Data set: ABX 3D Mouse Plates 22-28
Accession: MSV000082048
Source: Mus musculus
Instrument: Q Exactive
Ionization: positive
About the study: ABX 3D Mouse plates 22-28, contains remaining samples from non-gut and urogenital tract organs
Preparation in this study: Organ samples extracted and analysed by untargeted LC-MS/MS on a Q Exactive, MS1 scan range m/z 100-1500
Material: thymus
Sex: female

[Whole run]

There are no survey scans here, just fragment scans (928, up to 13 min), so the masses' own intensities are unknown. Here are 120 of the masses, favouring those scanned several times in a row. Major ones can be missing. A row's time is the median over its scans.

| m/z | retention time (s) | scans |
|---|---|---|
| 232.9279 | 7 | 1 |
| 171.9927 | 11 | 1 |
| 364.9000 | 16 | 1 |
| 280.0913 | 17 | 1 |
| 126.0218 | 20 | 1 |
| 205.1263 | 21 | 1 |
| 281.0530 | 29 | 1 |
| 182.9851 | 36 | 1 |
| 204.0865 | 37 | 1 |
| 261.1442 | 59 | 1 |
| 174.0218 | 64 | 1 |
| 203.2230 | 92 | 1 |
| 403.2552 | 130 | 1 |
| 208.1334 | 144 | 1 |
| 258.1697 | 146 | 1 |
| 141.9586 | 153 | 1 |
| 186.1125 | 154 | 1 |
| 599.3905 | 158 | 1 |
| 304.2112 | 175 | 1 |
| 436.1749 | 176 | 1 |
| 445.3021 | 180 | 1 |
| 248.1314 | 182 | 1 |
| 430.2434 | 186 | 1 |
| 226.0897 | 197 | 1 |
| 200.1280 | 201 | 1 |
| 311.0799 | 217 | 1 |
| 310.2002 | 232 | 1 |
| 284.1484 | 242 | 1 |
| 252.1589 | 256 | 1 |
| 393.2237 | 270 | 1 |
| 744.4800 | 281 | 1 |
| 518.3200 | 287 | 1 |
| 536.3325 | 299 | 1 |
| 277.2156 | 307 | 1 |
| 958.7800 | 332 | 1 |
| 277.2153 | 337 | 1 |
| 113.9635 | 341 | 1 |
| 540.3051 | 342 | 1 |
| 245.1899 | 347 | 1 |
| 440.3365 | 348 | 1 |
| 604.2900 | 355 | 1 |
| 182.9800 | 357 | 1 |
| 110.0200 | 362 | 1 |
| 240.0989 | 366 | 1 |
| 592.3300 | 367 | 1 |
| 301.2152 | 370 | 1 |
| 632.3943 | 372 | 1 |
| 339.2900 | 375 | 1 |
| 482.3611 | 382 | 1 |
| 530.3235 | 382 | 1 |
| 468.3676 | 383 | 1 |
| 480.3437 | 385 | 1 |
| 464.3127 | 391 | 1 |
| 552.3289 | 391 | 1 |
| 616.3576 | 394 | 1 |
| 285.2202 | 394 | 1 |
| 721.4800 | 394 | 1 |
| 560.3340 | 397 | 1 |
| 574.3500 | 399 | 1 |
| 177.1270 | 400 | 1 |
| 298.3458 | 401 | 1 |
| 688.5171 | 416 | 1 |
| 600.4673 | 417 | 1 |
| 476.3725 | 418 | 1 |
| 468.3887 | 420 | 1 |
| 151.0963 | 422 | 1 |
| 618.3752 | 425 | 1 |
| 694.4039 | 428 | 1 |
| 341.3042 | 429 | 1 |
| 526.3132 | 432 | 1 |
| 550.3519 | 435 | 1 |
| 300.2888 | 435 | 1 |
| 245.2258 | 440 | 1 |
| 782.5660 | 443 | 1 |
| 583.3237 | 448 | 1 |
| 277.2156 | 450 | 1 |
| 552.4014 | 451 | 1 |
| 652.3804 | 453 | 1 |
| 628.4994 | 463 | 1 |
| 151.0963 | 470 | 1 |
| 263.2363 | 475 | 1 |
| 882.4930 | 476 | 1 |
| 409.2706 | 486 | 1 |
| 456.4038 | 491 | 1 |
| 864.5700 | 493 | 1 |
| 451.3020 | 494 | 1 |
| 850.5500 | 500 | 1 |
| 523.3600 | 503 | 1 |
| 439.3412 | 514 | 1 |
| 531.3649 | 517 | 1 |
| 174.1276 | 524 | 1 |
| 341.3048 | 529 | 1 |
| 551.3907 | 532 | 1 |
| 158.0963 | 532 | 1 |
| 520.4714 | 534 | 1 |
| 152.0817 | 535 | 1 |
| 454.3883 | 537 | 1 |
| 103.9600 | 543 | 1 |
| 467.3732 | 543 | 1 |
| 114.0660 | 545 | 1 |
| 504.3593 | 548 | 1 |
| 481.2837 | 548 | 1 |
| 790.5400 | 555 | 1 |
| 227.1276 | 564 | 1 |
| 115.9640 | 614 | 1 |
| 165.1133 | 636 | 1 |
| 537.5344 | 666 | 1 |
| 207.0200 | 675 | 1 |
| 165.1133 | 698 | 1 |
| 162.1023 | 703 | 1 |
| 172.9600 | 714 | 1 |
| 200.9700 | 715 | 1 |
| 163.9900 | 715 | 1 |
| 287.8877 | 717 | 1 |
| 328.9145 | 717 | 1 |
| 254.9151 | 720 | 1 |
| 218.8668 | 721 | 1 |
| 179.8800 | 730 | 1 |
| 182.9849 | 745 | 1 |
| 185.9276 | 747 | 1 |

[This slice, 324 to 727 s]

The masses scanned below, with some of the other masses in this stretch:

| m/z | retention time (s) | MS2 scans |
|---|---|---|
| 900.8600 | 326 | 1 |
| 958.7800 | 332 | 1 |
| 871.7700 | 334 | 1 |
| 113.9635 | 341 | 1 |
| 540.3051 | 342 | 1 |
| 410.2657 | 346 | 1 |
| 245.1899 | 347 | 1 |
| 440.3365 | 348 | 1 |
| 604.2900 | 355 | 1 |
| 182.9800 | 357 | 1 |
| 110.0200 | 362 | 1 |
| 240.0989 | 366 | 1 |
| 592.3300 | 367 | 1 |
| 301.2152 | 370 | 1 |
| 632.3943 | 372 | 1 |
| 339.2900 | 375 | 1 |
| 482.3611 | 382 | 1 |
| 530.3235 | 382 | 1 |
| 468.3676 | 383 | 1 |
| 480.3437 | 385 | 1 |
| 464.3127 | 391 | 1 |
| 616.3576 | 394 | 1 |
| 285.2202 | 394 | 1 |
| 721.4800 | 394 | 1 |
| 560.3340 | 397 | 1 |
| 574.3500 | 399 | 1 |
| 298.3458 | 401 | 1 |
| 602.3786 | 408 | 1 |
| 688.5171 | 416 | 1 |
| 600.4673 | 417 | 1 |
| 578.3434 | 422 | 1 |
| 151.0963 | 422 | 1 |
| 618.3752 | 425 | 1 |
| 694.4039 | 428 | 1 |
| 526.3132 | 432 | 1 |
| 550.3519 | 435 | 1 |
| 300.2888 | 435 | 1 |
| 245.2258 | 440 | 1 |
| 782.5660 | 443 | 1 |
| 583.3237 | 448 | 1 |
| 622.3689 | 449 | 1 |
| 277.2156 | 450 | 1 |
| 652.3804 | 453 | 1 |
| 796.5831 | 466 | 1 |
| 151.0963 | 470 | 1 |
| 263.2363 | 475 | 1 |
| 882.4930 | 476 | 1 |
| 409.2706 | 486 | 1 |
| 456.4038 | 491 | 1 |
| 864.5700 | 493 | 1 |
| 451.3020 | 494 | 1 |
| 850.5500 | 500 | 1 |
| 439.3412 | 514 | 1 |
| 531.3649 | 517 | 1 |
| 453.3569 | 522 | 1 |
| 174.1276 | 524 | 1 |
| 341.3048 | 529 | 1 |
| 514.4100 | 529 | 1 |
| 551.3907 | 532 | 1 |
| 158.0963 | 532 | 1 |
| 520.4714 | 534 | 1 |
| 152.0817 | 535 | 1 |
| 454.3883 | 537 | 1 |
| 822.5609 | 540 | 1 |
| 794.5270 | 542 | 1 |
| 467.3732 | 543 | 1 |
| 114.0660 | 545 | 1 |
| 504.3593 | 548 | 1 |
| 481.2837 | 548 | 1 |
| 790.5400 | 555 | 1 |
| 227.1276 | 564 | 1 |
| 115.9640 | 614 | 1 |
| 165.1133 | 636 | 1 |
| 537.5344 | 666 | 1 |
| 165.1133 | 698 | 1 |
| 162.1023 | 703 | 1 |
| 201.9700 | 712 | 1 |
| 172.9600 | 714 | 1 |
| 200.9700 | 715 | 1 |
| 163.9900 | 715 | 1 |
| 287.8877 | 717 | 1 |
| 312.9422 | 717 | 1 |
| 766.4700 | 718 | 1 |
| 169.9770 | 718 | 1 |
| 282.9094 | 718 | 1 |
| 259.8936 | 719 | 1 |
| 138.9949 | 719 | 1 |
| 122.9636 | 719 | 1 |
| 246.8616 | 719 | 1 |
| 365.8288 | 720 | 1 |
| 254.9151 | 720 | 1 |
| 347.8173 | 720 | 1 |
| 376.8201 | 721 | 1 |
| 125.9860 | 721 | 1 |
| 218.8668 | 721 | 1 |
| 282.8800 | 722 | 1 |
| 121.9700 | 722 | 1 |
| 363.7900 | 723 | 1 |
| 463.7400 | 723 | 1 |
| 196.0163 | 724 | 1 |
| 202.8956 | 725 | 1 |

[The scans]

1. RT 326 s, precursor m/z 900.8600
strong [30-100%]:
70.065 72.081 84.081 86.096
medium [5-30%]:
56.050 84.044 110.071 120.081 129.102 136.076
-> By mass alone: 136.076 C8H10NO+, 129.102 C6H13N2O+, 120.081 C8H10N+, 110.071 C5H8N3+, 86.096 C5H12N+, 84.081 C5H10N+, 84.044 C4H6NO+, 72.081 C4H10N+, 70.065 C4H8N+, 56.050 C3H6N+. Often a marker: 136.076 (tyrosine immonium), 120.081 (phenylalanine immonium), 86.096 (leucine or isoleucine immonium); isomers are possible. No formula scored well. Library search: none.

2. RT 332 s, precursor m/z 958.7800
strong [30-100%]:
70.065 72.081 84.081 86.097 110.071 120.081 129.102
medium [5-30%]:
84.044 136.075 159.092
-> By mass alone: 159.092 C10H11N2+, 136.075 C8H10NO+, 129.102 C6H13N2O+, 120.081 C8H10N+, 110.071 C5H8N3+, 86.097 C5H12N+, 84.081 C5H10N+, 84.044 C4H6NO+, 72.081 C4H10N+, 70.065 C4H8N+. Often a marker: 136.075 (tyrosine immonium), 120.081 (phenylalanine immonium), 110.071 (histidine immonium); isomers are possible. No formula scored well. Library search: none.

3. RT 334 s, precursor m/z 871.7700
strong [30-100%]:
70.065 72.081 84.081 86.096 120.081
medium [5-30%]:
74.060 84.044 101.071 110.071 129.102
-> By mass alone: 129.102 C6H13N2O+, 120.081 C8H10N+, 110.071 C5H8N3+, 101.071 C4H9N2O+, 86.096 C5H12N+, 84.081 C5H10N+, 84.044 C4H6NO+, 74.060 C3H8NO+, 72.081 C4H10N+, 70.065 C4H8N+. Often a marker: 120.081 (phenylalanine immonium), 110.071 (histidine immonium), 86.096 (leucine or isoleucine immonium); isomers are possible. No formula scored well. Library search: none.

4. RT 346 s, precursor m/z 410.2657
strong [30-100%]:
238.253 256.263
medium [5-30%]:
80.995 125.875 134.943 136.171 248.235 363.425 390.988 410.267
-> Probably LPE O-14:1, C19H40NO6P, as [M+H]+. (p = 0.88).
Peak assignments: 238.253 C16H32N+; 256.263 C16H34NO+; 410.267 C19H41NO6P+ (precursor)

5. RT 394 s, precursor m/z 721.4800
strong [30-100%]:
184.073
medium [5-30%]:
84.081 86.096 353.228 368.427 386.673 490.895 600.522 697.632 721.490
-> By mass alone: 86.096 C5H12N+, 84.081 C5H10N+. No formula scored well. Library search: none.

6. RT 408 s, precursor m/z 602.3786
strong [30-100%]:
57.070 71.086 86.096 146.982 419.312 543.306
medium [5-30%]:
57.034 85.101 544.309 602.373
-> [M+Na]+ of PC 21:0, C29H58NO8P. (p = 0.93).
Peak assignments: 57.034 C3H5O+; 57.070 C4H9+; 71.086 C5H11+; 85.101 C6H13+; 86.096 C5H12N+; 146.982 C2H5NaO4P+; 419.312 C24H44NaO4+; 543.306 C26H49NaO8P+ (loss of C3H9N); 602.373 C29H58NNaO8P+ (precursor)

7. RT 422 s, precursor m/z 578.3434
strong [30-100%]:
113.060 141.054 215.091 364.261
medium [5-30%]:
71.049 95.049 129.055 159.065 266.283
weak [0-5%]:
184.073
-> Tentatively the lipid LPS 22:2 (C28H52NO9P, [M+H]+). This scan alone may not settle the call. (p = 0.63).
Peak assignments: 71.049 C4H7O+; 95.049 C6H7O+; 113.060 C6H9O2+; 129.055 C6H9O3+; 141.054 C7H9O3+; 159.065 C7H11O4+; 184.073 C5H15NO4P+; 215.091 C10H15O5+; 266.283 C18H36N+; 364.261 C18H39NO4P+

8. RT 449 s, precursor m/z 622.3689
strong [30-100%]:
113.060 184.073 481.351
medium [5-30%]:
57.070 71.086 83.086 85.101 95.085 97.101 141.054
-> Composition C30H57NO10P+; not identified further. (p = 0.92). Likely class: Glycerophospholipids.
Peak assignments: 57.070 C4H9+; 71.086 C5H11+; 83.086 C6H11+; 85.101 C6H13+; 95.085 C7H11+; 97.101 C7H13+; 113.060 C6H9O2+; 141.054 C7H9O3+; 184.073 C5H15NO4P+; 481.351 C28H49O6+

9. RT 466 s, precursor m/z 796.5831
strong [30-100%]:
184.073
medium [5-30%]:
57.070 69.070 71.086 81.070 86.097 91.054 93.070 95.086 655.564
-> Composition C45H83NO8P+; not identified further. (p = 0.94). Likely class: Glycerophospholipids.
Peak assignments: 57.070 C4H9+; 69.070 C5H9+; 71.086 C5H11+; 81.070 C6H9+; 86.097 C5H12N+; 91.054 C7H7+; 93.070 C7H9+; 95.086 C7H11+; 184.073 C5H15NO4P+; 655.564 C43H75O4+

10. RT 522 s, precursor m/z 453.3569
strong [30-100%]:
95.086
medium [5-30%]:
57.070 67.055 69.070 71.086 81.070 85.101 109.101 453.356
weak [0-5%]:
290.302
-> Ion formula probably C27H49O5+. (p = 0.53).
Peak assignments: 57.070 C4H9+; 67.055 C5H7+; 69.070 C5H9+; 71.086 C5H11+; 81.070 C6H9+; 85.101 C6H13+; 95.086 C7H11+; 109.101 C8H13+; 453.356 C27H49O5+ (precursor)

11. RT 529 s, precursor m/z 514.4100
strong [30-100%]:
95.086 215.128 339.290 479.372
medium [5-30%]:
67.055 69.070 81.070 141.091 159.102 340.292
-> Level 4: C29H56NO6+.
Peak assignments: 67.055 C5H7+; 69.070 C5H9+; 81.070 C6H9+; 95.086 C7H11+; 141.091 C8H13O2+; 159.102 C8H15O3+; 215.128 C11H19O4+; 339.290 C21H39O3+; 479.372 C29H51O5+ (loss of H2O + NH3)

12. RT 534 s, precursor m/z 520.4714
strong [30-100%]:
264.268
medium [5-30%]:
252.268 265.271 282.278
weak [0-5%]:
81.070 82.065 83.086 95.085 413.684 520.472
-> Lipid: Cer 18:1;O2/15:2 (C33H61NO3, [M+H]+).
Peak assignments: 252.268 C17H34N+; 264.268 C18H34N+; 520.472 C33H62NO3+ (precursor)

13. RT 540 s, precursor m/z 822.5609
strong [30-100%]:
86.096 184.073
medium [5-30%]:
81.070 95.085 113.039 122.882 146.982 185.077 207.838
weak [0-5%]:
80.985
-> Probably PC 38:6;O, C46H80NO9P, as [M+H]+. (p = 0.86).
Peak assignments: 81.070 C6H9+; 86.096 C5H12N+; 95.085 C7H11+; 113.039 C9H5+; 184.073 C5H15NO4P+

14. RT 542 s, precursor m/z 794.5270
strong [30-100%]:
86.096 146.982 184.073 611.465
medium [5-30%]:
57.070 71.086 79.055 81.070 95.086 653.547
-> Probably PC 34:3;O, C42H78NO9P, as [M+Na]+. (p = 0.70).
Peak assignments: 57.070 C4H9+; 71.086 C5H11+; 79.055 C6H7+; 81.070 C6H9+; 86.096 C5H12N+; 95.086 C7H11+; 146.982 C2H5NaO4P+

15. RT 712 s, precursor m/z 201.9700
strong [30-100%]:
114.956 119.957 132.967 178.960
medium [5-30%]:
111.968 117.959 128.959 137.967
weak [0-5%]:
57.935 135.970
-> Reads as inorganic or metal-containing ion. (p = 0.80)

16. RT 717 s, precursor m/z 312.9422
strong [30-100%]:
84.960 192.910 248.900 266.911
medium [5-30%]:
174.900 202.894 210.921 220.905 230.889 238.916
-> Reads as inorganic or metal-containing ion. (p = 0.80)

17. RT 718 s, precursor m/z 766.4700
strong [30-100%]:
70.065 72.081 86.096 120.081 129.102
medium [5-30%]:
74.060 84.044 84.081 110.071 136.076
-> By mass alone: 136.076 C8H10NO+, 129.102 C6H13N2O+, 120.081 C8H10N+, 110.071 C5H8N3+, 86.096 C5H12N+, 84.081 C5H10N+, 84.044 C4H6NO+, 74.060 C3H8NO+, 72.081 C4H10N+, 70.065 C4H8N+. Often a marker: 136.076 (tyrosine immonium), 120.081 (phenylalanine immonium), 110.071 (histidine immonium); isomers are possible. No formula scored well. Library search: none.

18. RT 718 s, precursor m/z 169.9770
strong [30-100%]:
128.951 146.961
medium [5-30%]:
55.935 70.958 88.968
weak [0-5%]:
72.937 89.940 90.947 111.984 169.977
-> Reads as inorganic or metal-containing ion. (p = 0.80)

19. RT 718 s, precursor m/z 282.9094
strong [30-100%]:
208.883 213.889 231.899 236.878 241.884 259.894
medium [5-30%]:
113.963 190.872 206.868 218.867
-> Reads as inorganic or metal-containing ion. (p = 0.80)

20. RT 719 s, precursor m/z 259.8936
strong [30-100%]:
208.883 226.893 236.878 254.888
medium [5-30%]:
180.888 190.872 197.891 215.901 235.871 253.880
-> Reads as inorganic or metal-containing ion. (p = 0.80)

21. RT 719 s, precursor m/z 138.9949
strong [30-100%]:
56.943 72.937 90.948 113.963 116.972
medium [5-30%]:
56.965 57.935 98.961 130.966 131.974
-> Reads as inorganic or metal-containing ion. (p = 0.80)

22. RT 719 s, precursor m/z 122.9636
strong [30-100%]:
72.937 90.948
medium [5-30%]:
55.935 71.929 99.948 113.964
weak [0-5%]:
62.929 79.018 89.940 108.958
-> Reads as inorganic or metal-containing ion. (p = 0.80)

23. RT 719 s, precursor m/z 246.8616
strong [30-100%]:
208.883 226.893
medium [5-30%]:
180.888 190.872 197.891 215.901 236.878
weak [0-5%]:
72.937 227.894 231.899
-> Reads as inorganic or metal-containing ion. (p = 0.80)

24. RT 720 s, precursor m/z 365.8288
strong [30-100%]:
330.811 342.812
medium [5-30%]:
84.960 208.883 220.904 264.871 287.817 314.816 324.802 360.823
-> Reads as inorganic or metal-containing ion. (p = 0.80)

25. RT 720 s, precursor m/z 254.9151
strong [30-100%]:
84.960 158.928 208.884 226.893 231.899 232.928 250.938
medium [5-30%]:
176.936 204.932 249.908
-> Reads as inorganic or metal-containing ion. (p = 0.80)

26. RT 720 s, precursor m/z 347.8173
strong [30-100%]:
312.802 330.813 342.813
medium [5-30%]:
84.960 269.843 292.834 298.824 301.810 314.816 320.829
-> Reads as inorganic or metal-containing ion. (p = 0.80)

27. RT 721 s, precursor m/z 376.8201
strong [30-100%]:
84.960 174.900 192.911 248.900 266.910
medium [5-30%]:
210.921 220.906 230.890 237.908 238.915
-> Reads as inorganic or metal-containing ion. (p = 0.80)

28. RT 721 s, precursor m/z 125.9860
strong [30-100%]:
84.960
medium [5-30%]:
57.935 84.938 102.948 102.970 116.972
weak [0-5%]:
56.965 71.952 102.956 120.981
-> Reads as inorganic or metal-containing ion. (p = 0.80)

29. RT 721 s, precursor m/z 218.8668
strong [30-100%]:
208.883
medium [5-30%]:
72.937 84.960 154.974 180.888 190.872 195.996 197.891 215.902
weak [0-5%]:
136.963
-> Reads as inorganic or metal-containing ion. (p = 0.80)

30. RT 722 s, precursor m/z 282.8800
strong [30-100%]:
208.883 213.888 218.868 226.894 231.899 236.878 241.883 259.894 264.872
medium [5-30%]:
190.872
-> Reads as inorganic or metal-containing ion. (p = 0.80)

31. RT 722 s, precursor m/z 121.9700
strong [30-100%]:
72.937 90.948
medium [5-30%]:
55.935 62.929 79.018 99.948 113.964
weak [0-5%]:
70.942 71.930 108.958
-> Reads as inorganic or metal-containing ion. (p = 0.80)

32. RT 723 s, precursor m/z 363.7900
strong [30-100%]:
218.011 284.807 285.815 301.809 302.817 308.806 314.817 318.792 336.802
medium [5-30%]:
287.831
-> Reads as inorganic or metal-containing ion. (p = 0.80)

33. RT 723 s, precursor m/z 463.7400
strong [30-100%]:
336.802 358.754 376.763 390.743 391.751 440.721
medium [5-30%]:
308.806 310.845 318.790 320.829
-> Reads as inorganic or metal-containing ion. (p = 0.80)

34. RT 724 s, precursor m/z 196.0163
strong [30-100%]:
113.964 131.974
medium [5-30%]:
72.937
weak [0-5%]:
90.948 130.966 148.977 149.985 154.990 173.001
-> Reads as inorganic or metal-containing ion. (p = 0.80)

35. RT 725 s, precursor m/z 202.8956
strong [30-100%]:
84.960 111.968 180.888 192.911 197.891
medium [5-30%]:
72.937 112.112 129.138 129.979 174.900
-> Reads as inorganic or metal-containing ion. (p = 0.80)

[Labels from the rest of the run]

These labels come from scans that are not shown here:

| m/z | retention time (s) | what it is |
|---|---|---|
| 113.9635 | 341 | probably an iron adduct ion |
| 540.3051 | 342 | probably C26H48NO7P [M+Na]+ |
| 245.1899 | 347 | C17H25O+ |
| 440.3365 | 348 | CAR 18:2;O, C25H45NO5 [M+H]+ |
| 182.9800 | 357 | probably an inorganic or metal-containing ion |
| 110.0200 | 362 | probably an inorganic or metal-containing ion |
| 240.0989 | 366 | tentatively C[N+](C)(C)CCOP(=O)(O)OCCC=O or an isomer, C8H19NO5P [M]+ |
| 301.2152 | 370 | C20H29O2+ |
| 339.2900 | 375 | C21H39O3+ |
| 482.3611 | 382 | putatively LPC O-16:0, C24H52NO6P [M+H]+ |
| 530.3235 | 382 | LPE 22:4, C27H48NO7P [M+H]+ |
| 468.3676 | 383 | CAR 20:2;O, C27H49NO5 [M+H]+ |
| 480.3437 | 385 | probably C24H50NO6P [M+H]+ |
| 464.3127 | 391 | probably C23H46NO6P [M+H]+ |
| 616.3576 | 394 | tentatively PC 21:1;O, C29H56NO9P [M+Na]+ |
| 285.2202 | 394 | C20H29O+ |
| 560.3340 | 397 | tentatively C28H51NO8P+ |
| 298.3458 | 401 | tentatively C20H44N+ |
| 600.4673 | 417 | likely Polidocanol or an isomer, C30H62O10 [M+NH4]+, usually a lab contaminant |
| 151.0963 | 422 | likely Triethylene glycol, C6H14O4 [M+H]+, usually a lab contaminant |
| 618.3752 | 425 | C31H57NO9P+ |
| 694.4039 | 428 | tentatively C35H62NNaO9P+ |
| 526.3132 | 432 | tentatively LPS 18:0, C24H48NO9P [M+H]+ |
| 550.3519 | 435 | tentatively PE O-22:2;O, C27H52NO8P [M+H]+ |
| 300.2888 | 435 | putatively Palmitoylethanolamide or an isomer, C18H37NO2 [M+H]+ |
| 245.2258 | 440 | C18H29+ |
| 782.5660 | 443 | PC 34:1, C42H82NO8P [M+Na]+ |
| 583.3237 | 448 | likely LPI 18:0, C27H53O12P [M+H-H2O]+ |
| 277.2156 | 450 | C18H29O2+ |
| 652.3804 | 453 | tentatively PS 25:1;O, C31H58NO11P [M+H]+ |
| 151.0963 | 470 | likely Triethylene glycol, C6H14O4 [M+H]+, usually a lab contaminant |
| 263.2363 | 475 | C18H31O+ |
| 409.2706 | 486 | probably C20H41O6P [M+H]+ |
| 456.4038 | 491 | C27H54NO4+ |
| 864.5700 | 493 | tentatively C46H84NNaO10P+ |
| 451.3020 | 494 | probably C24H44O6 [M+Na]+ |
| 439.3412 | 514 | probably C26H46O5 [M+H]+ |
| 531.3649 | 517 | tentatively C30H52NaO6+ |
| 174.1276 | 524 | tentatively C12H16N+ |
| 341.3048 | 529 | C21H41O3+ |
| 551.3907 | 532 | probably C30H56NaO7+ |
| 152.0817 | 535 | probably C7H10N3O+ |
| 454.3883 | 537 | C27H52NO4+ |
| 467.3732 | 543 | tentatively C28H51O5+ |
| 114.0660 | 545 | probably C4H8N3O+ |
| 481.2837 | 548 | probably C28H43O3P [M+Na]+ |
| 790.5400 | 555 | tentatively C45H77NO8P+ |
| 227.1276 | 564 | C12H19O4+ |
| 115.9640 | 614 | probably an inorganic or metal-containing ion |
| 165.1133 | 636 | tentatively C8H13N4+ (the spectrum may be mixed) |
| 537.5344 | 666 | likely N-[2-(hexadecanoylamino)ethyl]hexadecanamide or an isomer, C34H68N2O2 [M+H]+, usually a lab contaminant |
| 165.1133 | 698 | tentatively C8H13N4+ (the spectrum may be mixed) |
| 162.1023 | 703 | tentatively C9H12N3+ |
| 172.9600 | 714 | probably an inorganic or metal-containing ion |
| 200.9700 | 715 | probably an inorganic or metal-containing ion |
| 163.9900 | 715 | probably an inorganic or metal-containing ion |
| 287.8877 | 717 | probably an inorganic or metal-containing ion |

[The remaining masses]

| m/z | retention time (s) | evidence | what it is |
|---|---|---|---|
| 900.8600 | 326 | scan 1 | not assigned |
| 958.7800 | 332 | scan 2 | not assigned |
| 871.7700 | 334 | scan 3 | not assigned |
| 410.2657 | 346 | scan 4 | likely LPE O-14:1, C19H40NO6P [M+H]+ |
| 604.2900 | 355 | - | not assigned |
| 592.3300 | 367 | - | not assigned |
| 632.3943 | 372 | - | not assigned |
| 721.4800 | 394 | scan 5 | not assigned |
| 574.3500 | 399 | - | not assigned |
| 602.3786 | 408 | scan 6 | PC 21:0, C29H58NO8P [M+Na]+ |
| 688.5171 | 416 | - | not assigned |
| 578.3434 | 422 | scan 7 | tentatively LPS 22:2, C28H52NO9P [M+H]+ |
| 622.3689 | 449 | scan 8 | C30H57NO10P+ |
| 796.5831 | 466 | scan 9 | C45H83NO8P+ |
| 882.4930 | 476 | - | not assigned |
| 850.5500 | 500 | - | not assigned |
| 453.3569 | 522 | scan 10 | tentatively C27H49O5+ |
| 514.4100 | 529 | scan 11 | C29H56NO6+ |
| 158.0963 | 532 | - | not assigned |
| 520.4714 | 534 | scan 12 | Cer 18:1;O2/15:2, C33H61NO3 [M+H]+ |
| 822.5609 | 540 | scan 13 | likely PC 38:6;O, C46H80NO9P [M+H]+ |
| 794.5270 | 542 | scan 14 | likely PC 34:3;O, C42H78NO9P [M+Na]+ |
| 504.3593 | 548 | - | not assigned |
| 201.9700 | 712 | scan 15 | probably an inorganic or metal-containing ion |
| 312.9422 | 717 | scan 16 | probably an inorganic or metal-containing ion |
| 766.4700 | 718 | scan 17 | not assigned |
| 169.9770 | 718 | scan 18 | probably an inorganic or metal-containing ion |
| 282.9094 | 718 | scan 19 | probably an inorganic or metal-containing ion |
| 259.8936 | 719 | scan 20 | probably an inorganic or metal-containing ion |
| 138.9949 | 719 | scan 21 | probably an inorganic or metal-containing ion |
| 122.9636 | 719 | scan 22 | probably an inorganic or metal-containing ion |
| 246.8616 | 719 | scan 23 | probably an inorganic or metal-containing ion |
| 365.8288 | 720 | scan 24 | probably an inorganic or metal-containing ion |
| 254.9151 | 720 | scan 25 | probably an inorganic or metal-containing ion |
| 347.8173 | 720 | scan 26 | probably an inorganic or metal-containing ion |
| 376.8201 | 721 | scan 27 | probably an inorganic or metal-containing ion |
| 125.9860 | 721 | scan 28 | probably an inorganic or metal-containing ion |
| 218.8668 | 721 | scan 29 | probably an inorganic or metal-containing ion |
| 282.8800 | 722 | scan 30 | probably an inorganic or metal-containing ion |
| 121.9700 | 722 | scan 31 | probably an inorganic or metal-containing ion |
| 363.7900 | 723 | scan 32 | probably an inorganic or metal-containing ion |
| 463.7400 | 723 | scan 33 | probably an inorganic or metal-containing ion |
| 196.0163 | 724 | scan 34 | probably an inorganic or metal-containing ion |
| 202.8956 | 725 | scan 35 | probably an inorganic or metal-containing ion |